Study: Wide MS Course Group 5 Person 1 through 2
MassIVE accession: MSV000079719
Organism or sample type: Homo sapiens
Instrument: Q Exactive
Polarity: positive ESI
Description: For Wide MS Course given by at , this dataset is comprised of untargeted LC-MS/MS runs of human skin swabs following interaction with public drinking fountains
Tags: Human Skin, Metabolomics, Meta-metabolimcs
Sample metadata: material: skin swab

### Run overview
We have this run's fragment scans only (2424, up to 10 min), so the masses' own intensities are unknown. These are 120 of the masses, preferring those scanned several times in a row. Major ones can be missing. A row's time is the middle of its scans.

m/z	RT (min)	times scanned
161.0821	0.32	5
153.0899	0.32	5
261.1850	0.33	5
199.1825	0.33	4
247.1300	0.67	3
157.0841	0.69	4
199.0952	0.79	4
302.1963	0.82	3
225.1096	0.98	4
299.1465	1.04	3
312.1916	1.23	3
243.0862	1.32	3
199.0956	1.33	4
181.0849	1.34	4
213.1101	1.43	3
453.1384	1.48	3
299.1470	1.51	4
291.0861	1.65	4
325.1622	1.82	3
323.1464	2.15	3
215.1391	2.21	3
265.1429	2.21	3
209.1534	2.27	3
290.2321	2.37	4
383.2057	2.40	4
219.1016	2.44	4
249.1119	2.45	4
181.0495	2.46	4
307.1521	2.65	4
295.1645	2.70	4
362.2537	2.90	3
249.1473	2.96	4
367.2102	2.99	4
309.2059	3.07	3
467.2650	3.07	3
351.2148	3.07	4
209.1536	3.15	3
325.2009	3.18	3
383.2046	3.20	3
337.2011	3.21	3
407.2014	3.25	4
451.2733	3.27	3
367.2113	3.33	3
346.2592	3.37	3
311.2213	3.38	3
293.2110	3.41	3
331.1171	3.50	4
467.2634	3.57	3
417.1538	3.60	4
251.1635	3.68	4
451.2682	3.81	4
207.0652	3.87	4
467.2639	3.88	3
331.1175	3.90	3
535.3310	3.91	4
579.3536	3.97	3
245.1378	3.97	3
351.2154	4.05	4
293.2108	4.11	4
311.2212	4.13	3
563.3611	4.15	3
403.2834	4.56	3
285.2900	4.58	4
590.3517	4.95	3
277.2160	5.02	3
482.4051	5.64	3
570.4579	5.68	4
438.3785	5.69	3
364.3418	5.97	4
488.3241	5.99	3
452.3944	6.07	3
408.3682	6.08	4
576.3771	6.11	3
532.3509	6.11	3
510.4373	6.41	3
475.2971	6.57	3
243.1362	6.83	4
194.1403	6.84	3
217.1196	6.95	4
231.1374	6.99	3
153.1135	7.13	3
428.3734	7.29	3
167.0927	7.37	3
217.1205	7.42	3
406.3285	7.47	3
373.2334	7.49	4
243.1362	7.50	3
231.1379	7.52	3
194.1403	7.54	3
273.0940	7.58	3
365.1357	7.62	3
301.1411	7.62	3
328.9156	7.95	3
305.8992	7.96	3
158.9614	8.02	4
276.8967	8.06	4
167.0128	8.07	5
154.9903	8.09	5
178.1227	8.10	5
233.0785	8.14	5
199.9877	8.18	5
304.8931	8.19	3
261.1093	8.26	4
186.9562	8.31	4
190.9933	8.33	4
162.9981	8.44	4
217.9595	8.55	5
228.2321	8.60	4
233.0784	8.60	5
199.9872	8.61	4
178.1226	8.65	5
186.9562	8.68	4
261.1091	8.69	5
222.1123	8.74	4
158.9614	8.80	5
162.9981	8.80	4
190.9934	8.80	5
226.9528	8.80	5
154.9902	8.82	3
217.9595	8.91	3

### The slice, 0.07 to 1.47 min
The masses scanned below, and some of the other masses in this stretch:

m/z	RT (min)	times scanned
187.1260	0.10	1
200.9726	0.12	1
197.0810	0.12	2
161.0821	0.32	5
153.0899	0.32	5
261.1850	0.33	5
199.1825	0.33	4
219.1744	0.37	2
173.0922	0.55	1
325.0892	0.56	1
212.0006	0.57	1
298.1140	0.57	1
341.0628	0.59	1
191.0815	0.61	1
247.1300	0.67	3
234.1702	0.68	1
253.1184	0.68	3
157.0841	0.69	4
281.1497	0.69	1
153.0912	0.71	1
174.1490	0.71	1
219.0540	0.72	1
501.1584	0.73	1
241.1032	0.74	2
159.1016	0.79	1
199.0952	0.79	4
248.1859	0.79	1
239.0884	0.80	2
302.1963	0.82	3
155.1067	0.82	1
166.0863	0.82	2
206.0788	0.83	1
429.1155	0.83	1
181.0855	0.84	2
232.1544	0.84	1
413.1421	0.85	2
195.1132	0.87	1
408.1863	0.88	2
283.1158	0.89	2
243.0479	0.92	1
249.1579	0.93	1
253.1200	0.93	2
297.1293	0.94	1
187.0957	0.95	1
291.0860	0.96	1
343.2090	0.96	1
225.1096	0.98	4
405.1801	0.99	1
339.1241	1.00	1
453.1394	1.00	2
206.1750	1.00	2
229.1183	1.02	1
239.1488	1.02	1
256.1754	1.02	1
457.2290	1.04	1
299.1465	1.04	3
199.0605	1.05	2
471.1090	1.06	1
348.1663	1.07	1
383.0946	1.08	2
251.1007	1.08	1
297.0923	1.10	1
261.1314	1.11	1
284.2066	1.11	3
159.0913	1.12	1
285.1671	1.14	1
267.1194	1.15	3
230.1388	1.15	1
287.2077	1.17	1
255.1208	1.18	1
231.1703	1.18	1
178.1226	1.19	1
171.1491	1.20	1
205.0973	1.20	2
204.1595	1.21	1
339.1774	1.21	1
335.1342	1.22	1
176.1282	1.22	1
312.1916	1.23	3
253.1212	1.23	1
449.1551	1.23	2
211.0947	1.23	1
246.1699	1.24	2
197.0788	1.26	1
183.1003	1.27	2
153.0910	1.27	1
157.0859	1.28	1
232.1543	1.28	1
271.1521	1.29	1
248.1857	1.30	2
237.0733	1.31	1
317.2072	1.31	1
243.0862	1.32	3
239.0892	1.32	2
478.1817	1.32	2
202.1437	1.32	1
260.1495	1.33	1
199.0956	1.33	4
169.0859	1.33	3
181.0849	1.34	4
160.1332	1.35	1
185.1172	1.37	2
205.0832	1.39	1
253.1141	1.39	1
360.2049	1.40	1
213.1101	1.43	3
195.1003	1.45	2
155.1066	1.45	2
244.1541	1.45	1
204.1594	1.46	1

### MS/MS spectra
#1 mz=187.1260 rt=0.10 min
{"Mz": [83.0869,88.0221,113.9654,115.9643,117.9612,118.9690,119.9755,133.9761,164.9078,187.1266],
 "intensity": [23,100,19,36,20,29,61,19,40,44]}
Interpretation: Best ion formula, uncertain: C9H19N2S+. Much of the strong signal is not assigned to this ion.

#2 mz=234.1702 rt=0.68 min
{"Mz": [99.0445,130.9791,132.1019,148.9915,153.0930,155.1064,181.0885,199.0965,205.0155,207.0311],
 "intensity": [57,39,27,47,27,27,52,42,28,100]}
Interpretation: Best ion formula, uncertain: C11H24NO4+. Much of the strong signal is not assigned to this ion.

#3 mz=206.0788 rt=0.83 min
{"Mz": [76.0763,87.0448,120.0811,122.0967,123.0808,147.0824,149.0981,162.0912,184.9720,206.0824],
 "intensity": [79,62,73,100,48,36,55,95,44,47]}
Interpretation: Best ion formula, uncertain: C9H13NNaO3+.

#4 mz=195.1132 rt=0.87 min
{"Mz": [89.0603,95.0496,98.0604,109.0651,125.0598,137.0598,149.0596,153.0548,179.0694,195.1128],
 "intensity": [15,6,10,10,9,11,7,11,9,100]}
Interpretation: Ion formula C10H15N2O2+; adduct and structure open.
Fragment ions:
- 95.0496: C6H7O+
- 98.0604: C5H8NO+ (loss of C5H7NO)
- 109.0651: C7H9O+ (loss of C3H6N2O)
- 125.0598: C7H9O2+ (loss of C3H6N2)
- 137.0598: C8H9O2+ (loss of C2H6N2)
- 149.0596: C9H9O2+ (loss of CH6N2)
- 195.1128: precursor

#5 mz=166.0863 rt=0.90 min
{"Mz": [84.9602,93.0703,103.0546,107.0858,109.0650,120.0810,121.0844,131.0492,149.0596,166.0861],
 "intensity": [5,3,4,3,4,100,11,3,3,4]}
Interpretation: Level 3: C9H11NO2 | [M+H]+ | Phenylalanine or isomer | OC(=O)C(N)Cc1ccccc1. Compound class: Organic acids and derivatives / Carboxylic acids and derivatives.
Fragment ions:
- 93.0703: C7H9+ (loss of C2H3NO2)
- 103.0546: C8H7+ (loss of CH5NO2)
- 120.0810: C8H10N+ (loss of CH2O2)
- 131.0492: C9H7O+ (loss of H2O + NH3)
- 149.0596: C9H9O2+ (loss of NH3)
- 166.0861: precursor

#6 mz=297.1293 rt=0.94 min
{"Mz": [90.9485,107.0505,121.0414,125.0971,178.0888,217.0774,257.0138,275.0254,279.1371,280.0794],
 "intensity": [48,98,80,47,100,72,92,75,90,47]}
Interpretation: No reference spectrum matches. No formula scored well.

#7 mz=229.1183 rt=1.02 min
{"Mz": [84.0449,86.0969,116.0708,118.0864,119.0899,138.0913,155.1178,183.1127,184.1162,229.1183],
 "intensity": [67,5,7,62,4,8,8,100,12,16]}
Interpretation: C10H16N2O4, [M+H]+: Pyroglutamylvaline or an isomer (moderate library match). CC(C)C(NC(=O)C1CCC(=O)N1)C(=O)O. Compound class: Carboxylic acids and derivatives.
Fragment ions:
- 84.0449: C4H6NO+
- 86.0969: C5H12N+
- 116.0708: C5H10NO2+
- 118.0864: C5H12NO2+
- 138.0913: C8H12NO+ (loss of C2H5NO3)
- 155.1178: C8H15N2O+ (loss of C2H2O3)
- 183.1127: C9H15N2O2+ (loss of CH2O2)
- 229.1183: precursor

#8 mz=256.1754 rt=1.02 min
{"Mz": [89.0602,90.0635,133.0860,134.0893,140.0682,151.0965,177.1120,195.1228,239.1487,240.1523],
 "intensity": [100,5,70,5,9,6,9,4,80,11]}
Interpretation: C10H22O6, seen as [M+NH4]+; assigned to pentaethylene glycol, OCCOCCOCCOCCOCCO. Class: Organooxygen compounds.
Fragment ions:
- 89.0602: C4H9O2+ (*CCOCCO)
- 133.0860: C6H13O3+ (*CCOCCOCCO)
- 151.0965: C6H15O4+ (*OCCOCCOCCO)
- 177.1120: C8H17O4+ (*CCOCCOCCOCCO)
- 195.1228: C8H19O5+ (*OCCOCCOCCOCCO)
- 239.1487: C10H23O6+ (loss of NH3)
Chance of each structure for C10H22O6 [M+NH4]+:
- pentaethylene glycol, OCCOCCOCCOCCOCCO: 0.90
- none of these: 0.10

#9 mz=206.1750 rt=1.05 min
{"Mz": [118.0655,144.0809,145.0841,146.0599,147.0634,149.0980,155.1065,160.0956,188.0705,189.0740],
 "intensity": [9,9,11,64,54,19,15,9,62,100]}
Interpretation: Best ion formula, uncertain: C10H24NO3+. Much of the strong signal is not assigned to this ion.

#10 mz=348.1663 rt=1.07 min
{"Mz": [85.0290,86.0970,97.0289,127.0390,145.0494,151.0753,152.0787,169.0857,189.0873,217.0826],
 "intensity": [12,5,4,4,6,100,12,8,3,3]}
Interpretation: [M+NH4]+ of C15H22O8; probably COc1cc(CCO)ccc1OC1OC(CO)C(O)C(O)C1O or a near isomer. Class: Organooxygen compounds.
Fragment ions:
- 85.0290: C4H5O2+
- 145.0494: C6H9O4+
- 151.0753: C9H11O2+
- 169.0857: C9H13O3+
Chance of each structure for C15H22O8 [M+NH4]+:
- COc1cc(CCO)ccc1OC1OC(CO)C(O)C(O)C1O: 0.12
- COc1cc(CCOC2OC(CO)C(O)C(O)C2O)ccc1O: 0.08
- COc1ccc(CCO)cc1OC1OC(CO)C(O)C(O)C1O (in silico): 0.03
- none of these: 0.77

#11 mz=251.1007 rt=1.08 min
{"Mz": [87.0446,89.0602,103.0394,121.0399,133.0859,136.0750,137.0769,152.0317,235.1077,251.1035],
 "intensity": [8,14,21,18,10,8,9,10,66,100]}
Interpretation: Elutes with scan 7, and together they fit one molecule, C10H16N2O4, as [M+H]+ there and [M+Na]+ here. Without that clue: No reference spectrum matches. No formula scored well. Low-mass fragments fit 133.0859 C6H13O3+, 103.0394 C4H7O3+, 89.0602 C4H9O2+, 87.0446 C4H7O2+. Often a marker: 133.0859 (polyethylene glycol unit), 89.0602 (polyethylene glycol unit); isomers are possible.

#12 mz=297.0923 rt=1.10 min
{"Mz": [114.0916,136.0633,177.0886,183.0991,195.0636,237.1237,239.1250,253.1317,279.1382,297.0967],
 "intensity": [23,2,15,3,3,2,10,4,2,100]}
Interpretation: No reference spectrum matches. No formula scored well. Low-mass fragments fit 114.0916 C6H12NO+.

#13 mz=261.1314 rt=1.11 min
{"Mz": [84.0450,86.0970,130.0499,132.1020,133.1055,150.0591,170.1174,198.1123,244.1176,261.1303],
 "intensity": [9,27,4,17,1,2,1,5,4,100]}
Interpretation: Appears at about the same time as scan 8, and together they fit one molecule, C10H22O6, as [M+NH4]+ there and [M+Na]+ here. Going by this scan only: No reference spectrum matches. No formula scored well. Low-mass fragments fit 132.1020 C6H14NO2+, 86.0970 C5H12N+, 84.0450 C4H6NO+. Often a marker: 86.0970 (leucine or isoleucine immonium), 84.0450 (glutamate or glutamine fragment); isomers are possible.

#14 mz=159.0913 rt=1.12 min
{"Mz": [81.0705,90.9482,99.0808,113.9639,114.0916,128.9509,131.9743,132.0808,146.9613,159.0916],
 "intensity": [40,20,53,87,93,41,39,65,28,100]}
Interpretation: Best ion formula, uncertain: C10H11N2+. A better scan would help confirm this. Much of the strong signal is not assigned to this ion.

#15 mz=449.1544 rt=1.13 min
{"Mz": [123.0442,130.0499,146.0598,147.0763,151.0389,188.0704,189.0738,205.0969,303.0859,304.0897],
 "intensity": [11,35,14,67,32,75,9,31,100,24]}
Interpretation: Ion C21H25N2O9+, likely [M+H]+ of C21H24N2O9; structure open.
Fragment ions:
- 123.0442: C7H7O2+
- 130.0499: C5H8NO3+
- 146.0598: C9H8NO+
- 147.0763: C5H11N2O3+
- 151.0389: C8H7O3+
- 188.0704: C11H10NO2+
- 205.0969: C11H13N2O2+
- 303.0859: C16H15O6+
Chance of each structure for C21H24N2O9 [M+H]+:
- NC(=O)CCC(NCc1c(O)cc(O)c2c1OC(c1ccc(O)c(O)c1)C(O)C2)C(=O)O (in silico): 0.15
- none of these: 0.85

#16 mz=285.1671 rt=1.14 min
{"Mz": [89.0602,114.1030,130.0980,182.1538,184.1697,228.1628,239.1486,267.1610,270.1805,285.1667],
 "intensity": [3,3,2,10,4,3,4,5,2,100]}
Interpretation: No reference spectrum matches. No formula scored well. Low-mass fragments fit 89.0602 C4H9O2+. Often a marker: 89.0602 (polyethylene glycol unit); isomers are possible.

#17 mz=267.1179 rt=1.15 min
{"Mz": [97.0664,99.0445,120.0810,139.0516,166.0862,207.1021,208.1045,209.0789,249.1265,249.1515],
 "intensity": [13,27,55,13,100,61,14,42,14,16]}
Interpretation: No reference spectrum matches. No formula scored well. Low-mass fragments fit 120.0810 C8H10N+, 99.0445 C5H7O2+. Often a marker: 120.0810 (phenylalanine immonium); isomers are possible.

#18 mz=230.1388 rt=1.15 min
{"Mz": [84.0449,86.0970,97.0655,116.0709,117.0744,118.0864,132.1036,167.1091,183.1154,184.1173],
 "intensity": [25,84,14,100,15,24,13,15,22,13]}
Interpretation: Ion formula C11H20NO4+; adduct and structure open.
Fragment ions:
- 84.0449: C4H6NO+
- 86.0970: C5H12N+
- 97.0655: C6H9O+
- 116.0709: C5H10NO2+
- 118.0864: C5H12NO2+

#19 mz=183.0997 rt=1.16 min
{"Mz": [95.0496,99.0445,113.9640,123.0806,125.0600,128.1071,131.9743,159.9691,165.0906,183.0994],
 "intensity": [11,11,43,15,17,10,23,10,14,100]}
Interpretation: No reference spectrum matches. No formula scored well. Low-mass fragments fit 125.0600 C7H9O2+.

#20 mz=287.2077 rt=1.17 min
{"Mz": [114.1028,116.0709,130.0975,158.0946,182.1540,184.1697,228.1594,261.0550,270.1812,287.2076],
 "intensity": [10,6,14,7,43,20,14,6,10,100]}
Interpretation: Best ion formula, uncertain: C13H27N4O3+.
Fragment ions:
- 114.1028: C5H12N3+
- 116.0709: C5H10NO2+
- 130.0975: C5H12N3O+
- 182.1540: C11H20NO+
- 184.1697: C11H22NO+
- 228.1594: C12H22NO3+ (loss of CH5N3)
- 270.1812: C13H24N3O3+ (loss of NH3)
- 287.2076: precursor

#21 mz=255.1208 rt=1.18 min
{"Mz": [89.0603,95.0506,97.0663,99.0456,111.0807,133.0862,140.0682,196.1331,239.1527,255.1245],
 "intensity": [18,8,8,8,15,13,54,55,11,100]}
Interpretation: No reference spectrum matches. No formula scored well. Low-mass fragments fit 133.0862 C6H13O3+, 111.0807 C7H11O+, 89.0603 C4H9O2+. Often a marker: 133.0862 (polyethylene glycol unit), 89.0603 (polyethylene glycol unit); isomers are possible.

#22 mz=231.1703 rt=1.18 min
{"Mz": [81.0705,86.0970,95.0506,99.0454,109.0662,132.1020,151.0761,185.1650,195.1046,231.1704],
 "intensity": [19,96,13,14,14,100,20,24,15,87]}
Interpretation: Ion C11H23N2O3+, likely [M+H]+ of C11H22N2O3; structure open. Class: Carboxylic acids and derivatives. A better scan would help confirm this.
Fragment ions:
- 81.0705: C6H9+
- 86.0970: C5H12N+
- 132.1020: C6H14NO2+ (loss of C5H9NO)
- 185.1650: C10H21N2O+ (loss of CH2O2)
- 231.1704: precursor

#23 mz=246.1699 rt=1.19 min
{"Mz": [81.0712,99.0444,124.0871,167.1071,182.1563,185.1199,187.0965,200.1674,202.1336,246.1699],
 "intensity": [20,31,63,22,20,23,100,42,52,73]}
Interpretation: Ion formula C12H24NO4+; adduct and structure open.

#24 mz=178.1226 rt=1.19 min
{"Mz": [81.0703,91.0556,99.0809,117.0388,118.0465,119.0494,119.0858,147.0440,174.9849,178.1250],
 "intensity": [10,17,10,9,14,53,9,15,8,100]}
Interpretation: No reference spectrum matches. No formula scored well. Losses from the precursor: C3H9N to 119.0494. Low-mass fragments fit 119.0858 C9H11+, 99.0809 C6H11O+, 81.0703 C6H9+.

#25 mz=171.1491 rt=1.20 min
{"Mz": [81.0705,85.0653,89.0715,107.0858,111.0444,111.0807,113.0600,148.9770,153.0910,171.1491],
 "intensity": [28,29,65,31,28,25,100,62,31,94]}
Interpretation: Best ion formula, uncertain: C9H19N2O+. A better scan would help confirm this.

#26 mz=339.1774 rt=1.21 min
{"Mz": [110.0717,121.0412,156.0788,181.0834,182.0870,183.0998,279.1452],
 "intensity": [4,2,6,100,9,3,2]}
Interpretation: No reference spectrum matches. No formula scored well.

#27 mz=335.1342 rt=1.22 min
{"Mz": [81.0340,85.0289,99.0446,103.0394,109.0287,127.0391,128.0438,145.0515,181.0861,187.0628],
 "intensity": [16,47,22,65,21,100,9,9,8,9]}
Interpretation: Ion C14H23O9+, likely [M+H]+ of C14H22O9; structure open.
Fragment ions:
- 81.0340: C5H5O+
- 85.0289: C4H5O2+
- 99.0446: C5H7O2+
- 103.0394: C4H7O3+
- 109.0287: C6H5O2+
- 127.0391: C6H7O3+
- 181.0861: C10H13O3+

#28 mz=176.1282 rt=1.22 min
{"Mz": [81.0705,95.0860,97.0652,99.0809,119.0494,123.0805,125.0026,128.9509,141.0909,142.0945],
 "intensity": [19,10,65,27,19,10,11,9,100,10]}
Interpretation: Ion C8H18NO3+, likely [M+NH4]+ of C8H14O3; structure open.
Fragment ions:
- 81.0705: C6H9+
- 95.0860: C7H11+
- 97.0652: C6H9O+
- 99.0809: C6H11O+ (loss of C2H7NO2)
- 141.0909: C8H13O2+ (loss of H2O + NH3)
Chance of each structure for C8H14O3 [M+NH4]+:
- 5-ethyl-5-[(1R)-1-hydroxyethyl]oxolan-2-one, CCC1(C(C)O)CCC(=O)O1: 0.05
- 4-ethyl-5-oxohexanoic acid, CCC(CCC(=O)O)C(C)=O: 0.05
- 6-(1-hydroxyethyl)-5-methyloxan-2-one, CC(O)C1OC(=O)CCC1C: 0.04
- none of these: 0.86

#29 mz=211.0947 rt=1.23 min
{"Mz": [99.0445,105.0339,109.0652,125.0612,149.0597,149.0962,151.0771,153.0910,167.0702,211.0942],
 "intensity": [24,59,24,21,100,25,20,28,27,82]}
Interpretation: Best ion formula, uncertain: C9H16NaO4+. The call may need more than this one scan.

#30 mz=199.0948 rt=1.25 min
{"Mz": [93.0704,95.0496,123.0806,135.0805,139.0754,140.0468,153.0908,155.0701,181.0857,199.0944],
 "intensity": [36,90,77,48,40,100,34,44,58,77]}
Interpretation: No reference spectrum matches. No formula scored well. Low-mass fragments fit 135.0805 C9H11O+.

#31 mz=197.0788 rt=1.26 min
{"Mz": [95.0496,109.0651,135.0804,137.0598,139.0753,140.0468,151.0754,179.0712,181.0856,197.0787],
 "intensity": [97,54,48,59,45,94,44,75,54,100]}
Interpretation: Best ion formula, uncertain: C8H14NaO4+. The call may need more than this one scan.

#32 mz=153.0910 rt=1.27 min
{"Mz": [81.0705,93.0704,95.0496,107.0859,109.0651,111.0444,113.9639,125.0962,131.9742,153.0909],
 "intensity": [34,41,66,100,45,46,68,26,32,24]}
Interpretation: Ion C9H13O2+, likely [M+H]+ of C9H12O2; structure open.
Fragment ions:
- 81.0705: C6H9+ (loss of C3H4O2)
- 93.0704: C7H9+ (loss of C2H4O2)
- 95.0496: C6H7O+ (loss of C3H6O)
- 107.0859: C8H11+ (loss of CH2O2)
- 109.0651: C7H9O+ (loss of C2H4O)
- 111.0444: C6H7O2+ (loss of C3H6)
- 125.0962: C8H13O+ (loss of CO)
- 153.0909: precursor

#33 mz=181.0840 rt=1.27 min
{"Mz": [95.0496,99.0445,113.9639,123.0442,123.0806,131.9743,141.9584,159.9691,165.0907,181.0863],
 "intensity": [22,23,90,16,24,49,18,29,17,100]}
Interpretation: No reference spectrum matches. No formula scored well. Low-mass fragments fit 123.0442 C7H7O2+, 99.0445 C5H7O2+.

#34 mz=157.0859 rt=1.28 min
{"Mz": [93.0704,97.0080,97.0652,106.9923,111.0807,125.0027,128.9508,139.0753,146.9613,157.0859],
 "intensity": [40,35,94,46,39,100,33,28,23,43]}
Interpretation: Ion C8H13O3+, likely [M+H]+ of C8H12O3; structure open.

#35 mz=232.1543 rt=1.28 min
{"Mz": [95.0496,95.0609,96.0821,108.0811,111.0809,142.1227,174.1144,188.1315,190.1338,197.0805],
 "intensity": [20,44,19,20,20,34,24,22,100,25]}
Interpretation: Best ion formula, uncertain: C11H22NO4+. Much of the strong signal is not assigned to this ion.

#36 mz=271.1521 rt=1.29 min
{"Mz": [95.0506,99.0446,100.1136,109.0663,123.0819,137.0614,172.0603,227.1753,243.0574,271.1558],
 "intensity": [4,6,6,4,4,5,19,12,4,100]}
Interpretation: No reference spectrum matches. No formula scored well.

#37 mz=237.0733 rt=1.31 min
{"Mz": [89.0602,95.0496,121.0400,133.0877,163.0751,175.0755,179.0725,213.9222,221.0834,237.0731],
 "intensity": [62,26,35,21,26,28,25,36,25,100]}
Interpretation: Ion C10H14NaO5+, likely [M+Na]+ of C10H14O5; structure open.

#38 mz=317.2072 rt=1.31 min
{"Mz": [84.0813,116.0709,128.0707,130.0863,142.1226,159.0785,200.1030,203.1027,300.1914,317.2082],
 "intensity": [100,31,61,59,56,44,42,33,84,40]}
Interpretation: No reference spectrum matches. No formula scored well. Low-mass fragments fit 142.1226 C8H16NO+, 130.0863 C6H12NO2+, 128.0707 C6H10NO2+, 116.0709 C5H10NO2+, 84.0813 C5H10N+. Often a marker: 84.0813 (lysine or pipecolate immonium); isomers are possible.

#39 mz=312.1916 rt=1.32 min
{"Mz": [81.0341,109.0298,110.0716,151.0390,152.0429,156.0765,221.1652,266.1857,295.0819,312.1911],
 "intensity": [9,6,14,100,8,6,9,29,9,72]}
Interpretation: Ion C15H26N3O4+, likely [M+H]+ of C15H25N3O4; structure open. Class: Carboxylic acids and derivatives.
Fragment ions:
- 81.0341: C5H5O+
- 110.0716: C5H8N3+
- 151.0390: C8H7O3+
- 156.0765: C6H10N3O2+
- 221.1652: C13H21N2O+ (loss of C2H5NO3)
- 266.1857: C14H24N3O2+ (loss of CH2O2)
- 312.1911: precursor
Chance of each structure for C15H25N3O4 [M+H]+:
- CCCCCC1OC(O)CC1n1cnc(CC(N)C(=O)O)c1: 0.09
- O=C(CCCCCCCCO)NC(Cc1cnc[nH]1)C(=O)O (in silico): 0.06
- none of these: 0.85

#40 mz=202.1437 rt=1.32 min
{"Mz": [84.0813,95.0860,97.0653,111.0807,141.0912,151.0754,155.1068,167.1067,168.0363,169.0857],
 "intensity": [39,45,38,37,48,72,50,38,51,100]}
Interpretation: Best ion formula, uncertain: C10H20NO3+.

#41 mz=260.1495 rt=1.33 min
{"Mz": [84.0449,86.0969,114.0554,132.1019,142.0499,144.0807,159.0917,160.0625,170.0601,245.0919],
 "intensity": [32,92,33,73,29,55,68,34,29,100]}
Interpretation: Best ion formula, uncertain: C12H22NO5+.

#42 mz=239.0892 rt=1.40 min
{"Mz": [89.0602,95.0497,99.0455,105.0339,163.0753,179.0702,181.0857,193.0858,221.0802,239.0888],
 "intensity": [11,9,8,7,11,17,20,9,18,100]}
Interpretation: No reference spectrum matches. Formula candidates: C6H16N4O4P+ 0.29. Low-mass fragments fit 95.0497 C6H7O+, 89.0602 C4H9O2+. Often a marker: 89.0602 (polyethylene glycol unit); isomers are possible.

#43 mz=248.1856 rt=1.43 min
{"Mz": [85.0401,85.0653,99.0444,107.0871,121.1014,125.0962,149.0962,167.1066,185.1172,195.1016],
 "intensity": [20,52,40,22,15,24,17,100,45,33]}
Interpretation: Ion C12H26NO4+, likely [M+NH4]+ of C12H22O4; structure open.
Fragment ions:
- 85.0653: C5H9O+
- 99.0444: C5H7O2+
- 121.1014: C9H13+
- 125.0962: C8H13O+
- 149.0962: C10H13O+
- 167.1066: C10H15O2+
- 185.1172: C10H17O3+

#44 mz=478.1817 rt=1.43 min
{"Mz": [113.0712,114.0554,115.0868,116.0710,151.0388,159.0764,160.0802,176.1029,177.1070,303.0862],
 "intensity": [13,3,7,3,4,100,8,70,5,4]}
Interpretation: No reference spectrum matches. Formula candidates: C22H28N3O9+ 0.56. The first would be C22H27N3O9 as [M+H]+. Under C22H28N3O9+: fragments: 176.1029 C6H14N3O3+, 159.0764 C6H11N2O3+, 151.0388 C8H7O3+, 115.0868 C5H11N2O+, 113.0712 C5H9N2O+.

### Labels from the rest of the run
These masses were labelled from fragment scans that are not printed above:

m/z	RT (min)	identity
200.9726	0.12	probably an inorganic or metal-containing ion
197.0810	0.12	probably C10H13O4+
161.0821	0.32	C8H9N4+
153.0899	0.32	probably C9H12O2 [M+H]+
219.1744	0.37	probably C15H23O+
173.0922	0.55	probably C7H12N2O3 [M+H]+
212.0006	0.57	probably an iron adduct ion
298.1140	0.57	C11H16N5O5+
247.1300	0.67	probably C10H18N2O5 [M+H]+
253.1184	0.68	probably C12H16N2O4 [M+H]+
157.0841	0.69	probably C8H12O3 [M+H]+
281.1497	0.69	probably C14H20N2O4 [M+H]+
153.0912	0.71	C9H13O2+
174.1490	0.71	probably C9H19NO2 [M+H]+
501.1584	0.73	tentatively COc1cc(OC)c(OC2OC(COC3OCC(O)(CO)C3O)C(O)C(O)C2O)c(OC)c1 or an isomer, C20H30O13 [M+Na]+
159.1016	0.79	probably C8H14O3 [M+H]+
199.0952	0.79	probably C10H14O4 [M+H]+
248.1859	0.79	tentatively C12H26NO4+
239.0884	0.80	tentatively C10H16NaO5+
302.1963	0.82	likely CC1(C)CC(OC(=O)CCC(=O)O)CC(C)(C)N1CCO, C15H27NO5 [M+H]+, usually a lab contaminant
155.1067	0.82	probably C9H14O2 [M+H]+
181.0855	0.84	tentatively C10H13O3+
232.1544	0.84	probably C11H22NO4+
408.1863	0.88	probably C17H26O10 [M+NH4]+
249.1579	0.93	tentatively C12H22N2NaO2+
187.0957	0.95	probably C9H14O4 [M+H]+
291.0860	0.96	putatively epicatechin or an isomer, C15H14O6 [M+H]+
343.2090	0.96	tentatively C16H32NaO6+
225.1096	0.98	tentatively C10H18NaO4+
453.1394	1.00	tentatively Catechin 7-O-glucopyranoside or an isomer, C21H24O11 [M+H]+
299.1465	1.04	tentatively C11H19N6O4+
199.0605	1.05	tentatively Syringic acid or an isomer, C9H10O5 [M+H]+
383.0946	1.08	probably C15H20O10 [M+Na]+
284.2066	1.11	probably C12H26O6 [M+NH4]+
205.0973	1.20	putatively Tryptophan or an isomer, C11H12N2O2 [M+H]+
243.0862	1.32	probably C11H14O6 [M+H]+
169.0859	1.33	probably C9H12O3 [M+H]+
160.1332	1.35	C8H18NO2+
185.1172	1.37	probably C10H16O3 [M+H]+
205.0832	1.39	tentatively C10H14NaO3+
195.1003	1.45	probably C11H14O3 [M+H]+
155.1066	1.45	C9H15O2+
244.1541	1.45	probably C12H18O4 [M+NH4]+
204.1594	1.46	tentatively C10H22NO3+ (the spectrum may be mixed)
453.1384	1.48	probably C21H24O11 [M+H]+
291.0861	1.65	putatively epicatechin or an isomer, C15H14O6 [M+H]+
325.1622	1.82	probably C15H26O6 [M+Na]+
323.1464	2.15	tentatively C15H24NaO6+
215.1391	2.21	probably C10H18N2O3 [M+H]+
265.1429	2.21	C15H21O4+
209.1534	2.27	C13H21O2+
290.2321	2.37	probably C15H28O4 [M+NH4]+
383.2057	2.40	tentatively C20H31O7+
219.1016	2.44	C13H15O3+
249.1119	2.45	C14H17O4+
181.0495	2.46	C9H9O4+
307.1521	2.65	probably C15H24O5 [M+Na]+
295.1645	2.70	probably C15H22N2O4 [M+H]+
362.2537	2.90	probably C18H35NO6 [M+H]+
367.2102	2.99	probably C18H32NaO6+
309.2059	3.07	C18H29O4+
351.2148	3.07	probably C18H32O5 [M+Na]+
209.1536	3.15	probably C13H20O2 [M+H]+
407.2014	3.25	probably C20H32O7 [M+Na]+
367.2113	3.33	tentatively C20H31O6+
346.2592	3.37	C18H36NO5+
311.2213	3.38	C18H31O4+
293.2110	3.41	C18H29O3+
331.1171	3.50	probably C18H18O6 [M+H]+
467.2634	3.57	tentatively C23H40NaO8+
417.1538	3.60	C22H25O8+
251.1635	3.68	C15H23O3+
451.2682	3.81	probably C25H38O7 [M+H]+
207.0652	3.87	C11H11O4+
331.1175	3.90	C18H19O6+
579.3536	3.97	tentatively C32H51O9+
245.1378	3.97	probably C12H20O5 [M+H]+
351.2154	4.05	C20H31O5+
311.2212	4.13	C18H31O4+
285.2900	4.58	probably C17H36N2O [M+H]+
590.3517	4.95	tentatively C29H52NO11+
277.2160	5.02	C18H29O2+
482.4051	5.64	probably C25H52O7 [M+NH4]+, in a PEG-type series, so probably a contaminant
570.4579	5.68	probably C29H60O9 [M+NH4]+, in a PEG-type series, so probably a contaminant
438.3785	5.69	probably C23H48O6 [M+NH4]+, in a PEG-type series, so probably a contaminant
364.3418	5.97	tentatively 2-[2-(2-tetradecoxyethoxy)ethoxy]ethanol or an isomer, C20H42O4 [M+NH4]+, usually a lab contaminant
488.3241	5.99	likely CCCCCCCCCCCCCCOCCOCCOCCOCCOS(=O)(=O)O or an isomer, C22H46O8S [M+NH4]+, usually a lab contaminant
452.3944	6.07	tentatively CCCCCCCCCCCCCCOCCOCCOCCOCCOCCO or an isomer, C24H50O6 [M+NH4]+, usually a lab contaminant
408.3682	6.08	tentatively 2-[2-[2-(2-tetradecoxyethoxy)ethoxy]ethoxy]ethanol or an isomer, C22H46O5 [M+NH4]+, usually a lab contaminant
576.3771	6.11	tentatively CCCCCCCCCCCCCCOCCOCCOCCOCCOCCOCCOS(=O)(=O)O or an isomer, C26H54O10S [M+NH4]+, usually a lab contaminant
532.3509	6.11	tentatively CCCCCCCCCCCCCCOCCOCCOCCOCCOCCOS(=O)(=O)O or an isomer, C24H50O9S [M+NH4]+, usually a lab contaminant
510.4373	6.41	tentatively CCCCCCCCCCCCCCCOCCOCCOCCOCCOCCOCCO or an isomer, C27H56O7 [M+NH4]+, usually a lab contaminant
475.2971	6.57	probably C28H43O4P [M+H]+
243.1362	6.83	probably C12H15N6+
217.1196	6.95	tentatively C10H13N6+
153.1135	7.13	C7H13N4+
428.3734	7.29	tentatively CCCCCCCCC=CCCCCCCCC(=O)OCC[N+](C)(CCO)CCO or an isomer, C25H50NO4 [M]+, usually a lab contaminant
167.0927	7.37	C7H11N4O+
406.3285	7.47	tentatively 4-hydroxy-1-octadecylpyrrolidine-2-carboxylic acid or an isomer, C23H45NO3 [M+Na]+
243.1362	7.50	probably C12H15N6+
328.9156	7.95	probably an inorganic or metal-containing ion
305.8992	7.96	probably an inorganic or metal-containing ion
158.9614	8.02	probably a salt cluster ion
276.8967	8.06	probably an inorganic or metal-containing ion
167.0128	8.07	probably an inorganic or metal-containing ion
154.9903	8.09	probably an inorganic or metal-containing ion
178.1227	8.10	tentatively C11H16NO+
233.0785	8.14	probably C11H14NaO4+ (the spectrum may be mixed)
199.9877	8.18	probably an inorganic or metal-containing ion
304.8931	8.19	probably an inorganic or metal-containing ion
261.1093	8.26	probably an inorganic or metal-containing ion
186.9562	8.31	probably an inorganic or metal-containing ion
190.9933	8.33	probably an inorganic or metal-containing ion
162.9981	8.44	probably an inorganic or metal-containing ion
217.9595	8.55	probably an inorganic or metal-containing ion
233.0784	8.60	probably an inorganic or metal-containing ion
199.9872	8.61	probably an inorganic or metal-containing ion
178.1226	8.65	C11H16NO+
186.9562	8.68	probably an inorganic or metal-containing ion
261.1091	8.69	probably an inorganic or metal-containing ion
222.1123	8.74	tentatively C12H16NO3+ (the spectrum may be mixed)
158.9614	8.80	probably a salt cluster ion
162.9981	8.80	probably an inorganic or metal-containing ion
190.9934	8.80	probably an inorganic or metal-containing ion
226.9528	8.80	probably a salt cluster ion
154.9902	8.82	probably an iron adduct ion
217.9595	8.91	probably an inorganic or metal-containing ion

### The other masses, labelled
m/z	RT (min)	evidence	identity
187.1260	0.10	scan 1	tentatively C9H19N2S+ (the spectrum may be mixed)
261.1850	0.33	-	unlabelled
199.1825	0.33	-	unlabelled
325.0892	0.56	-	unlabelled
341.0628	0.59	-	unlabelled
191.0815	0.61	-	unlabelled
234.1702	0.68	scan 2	tentatively C11H24NO4+ (the spectrum may be mixed)
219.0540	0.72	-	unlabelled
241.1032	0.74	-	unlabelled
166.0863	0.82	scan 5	tentatively Phenylalanine or an isomer, C9H11NO2 [M+H]+
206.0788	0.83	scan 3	tentatively C9H13NNaO3+
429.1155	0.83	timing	probably [M+K]+ of the molecule that gives 408.1863 (C17H26O10)
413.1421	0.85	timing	probably [M+Na]+ of the molecule that gives 408.1863 (C17H26O10)
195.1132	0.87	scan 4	C10H15N2O2+
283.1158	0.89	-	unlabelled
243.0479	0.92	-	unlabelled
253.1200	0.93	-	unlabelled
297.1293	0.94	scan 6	unlabelled
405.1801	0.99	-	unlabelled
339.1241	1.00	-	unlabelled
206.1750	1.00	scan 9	tentatively C10H24NO3+ (the spectrum may be mixed)
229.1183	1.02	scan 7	tentatively Pyroglutamylvaline or an isomer, C10H16N2O4 [M+H]+
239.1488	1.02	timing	probably [M+H]+ of the molecule that gives 256.1754 (pentaethylene glycol), usually a lab contaminant
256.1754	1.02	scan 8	pentaethylene glycol, C10H22O6 [M+NH4]+, usually a lab contaminant
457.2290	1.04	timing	probably [2M+H]+ of the molecule that gives 229.1183 (tentatively Pyroglutamylvaline or an isomer)
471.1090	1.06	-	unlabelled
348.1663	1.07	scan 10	likely COc1cc(CCO)ccc1OC1OC(CO)C(O)C(O)C1O or an isomer, C15H22O8 [M+NH4]+
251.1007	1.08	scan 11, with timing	probably [M+Na]+ of the molecule that gives 229.1183 (tentatively Pyroglutamylvaline or an isomer)
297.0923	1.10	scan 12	unlabelled
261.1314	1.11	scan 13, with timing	probably [M+Na]+ of the molecule that gives 256.1754 (pentaethylene glycol), usually a lab contaminant
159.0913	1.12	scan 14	tentatively C10H11N2+ (the spectrum may be mixed)
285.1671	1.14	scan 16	unlabelled
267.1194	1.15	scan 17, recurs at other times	unlabelled (perhaps background, or a peak's tail)
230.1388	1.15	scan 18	C11H20NO4+
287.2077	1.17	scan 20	tentatively C13H27N4O3+
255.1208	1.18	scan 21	unlabelled
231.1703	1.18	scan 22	probably C11H22N2O3 [M+H]+
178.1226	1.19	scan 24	unlabelled
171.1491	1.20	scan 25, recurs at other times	tentatively C9H19N2O+ (perhaps background, or a peak's tail)
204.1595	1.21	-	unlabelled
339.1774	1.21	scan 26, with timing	probably [2M+Na]+ of the molecule that gives 176.1282 (C8H14O3)
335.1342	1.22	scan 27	probably C14H22O9 [M+H]+
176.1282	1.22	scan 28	probably C8H14O3 [M+NH4]+
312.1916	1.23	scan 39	probably C15H25N3O4 [M+H]+
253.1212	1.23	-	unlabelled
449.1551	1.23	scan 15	probably C21H24N2O9 [M+H]+
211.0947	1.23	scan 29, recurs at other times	tentatively C9H16NaO4+ (perhaps background, or a peak's tail)
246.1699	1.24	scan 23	probably C12H24NO4+
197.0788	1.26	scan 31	tentatively C8H14NaO4+
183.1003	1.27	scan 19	unlabelled
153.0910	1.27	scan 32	probably C9H12O2 [M+H]+
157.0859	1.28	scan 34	probably C8H12O3 [M+H]+
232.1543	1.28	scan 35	tentatively C11H22NO4+ (the spectrum may be mixed)
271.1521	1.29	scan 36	unlabelled
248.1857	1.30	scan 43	probably C12H22O4 [M+NH4]+
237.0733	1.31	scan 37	probably C10H14O5 [M+Na]+
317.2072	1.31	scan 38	unlabelled
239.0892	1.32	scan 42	unlabelled
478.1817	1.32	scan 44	unlabelled
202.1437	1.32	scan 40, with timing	probably [M+NH4]+ of the molecule that gives 185.1172 (C10H16O3)
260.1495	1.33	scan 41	tentatively C12H22NO5+
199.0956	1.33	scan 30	unlabelled
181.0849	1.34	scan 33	unlabelled
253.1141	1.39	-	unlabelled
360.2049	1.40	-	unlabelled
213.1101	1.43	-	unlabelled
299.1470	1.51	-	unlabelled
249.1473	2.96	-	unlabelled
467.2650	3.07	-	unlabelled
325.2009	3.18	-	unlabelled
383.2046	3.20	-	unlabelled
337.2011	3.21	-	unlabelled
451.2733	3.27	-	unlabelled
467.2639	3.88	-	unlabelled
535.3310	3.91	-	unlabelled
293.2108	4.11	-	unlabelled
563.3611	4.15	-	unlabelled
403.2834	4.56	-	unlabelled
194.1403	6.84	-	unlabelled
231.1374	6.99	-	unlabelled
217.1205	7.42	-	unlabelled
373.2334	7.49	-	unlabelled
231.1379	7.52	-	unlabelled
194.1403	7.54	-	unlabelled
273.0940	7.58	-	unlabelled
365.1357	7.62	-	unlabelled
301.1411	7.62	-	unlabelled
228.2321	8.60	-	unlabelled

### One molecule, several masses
- At 0.88 min, 3 masses probably come from one molecule, C17H26O10: 408.1863 [M+NH4]+, 413.1421 [M+Na]+ and 429.1155 [M+K]+.
- At 1.02 min, 3 masses probably come from one molecule, tentatively Pyroglutamylvaline or an isomer (C10H16N2O4): 229.1183 [M+H]+, 251.1007 [M+Na]+ and 457.2290 [2M+H]+.
- At 1.02 min, 3 masses probably come from one molecule, pentaethylene glycol (C10H22O6), usually a lab contaminant: 256.1754 [M+NH4]+, 239.1488 [M+H]+ and 261.1314 [M+Na]+.
- At 1.22 min, 2 masses probably come from one molecule, C8H14O3: 176.1282 [M+NH4]+ and 339.1774 [2M+Na]+.
- At 1.37 min, 2 masses probably come from one molecule, C10H16O3: 185.1172 [M+H]+ and 202.1437 [M+NH4]+.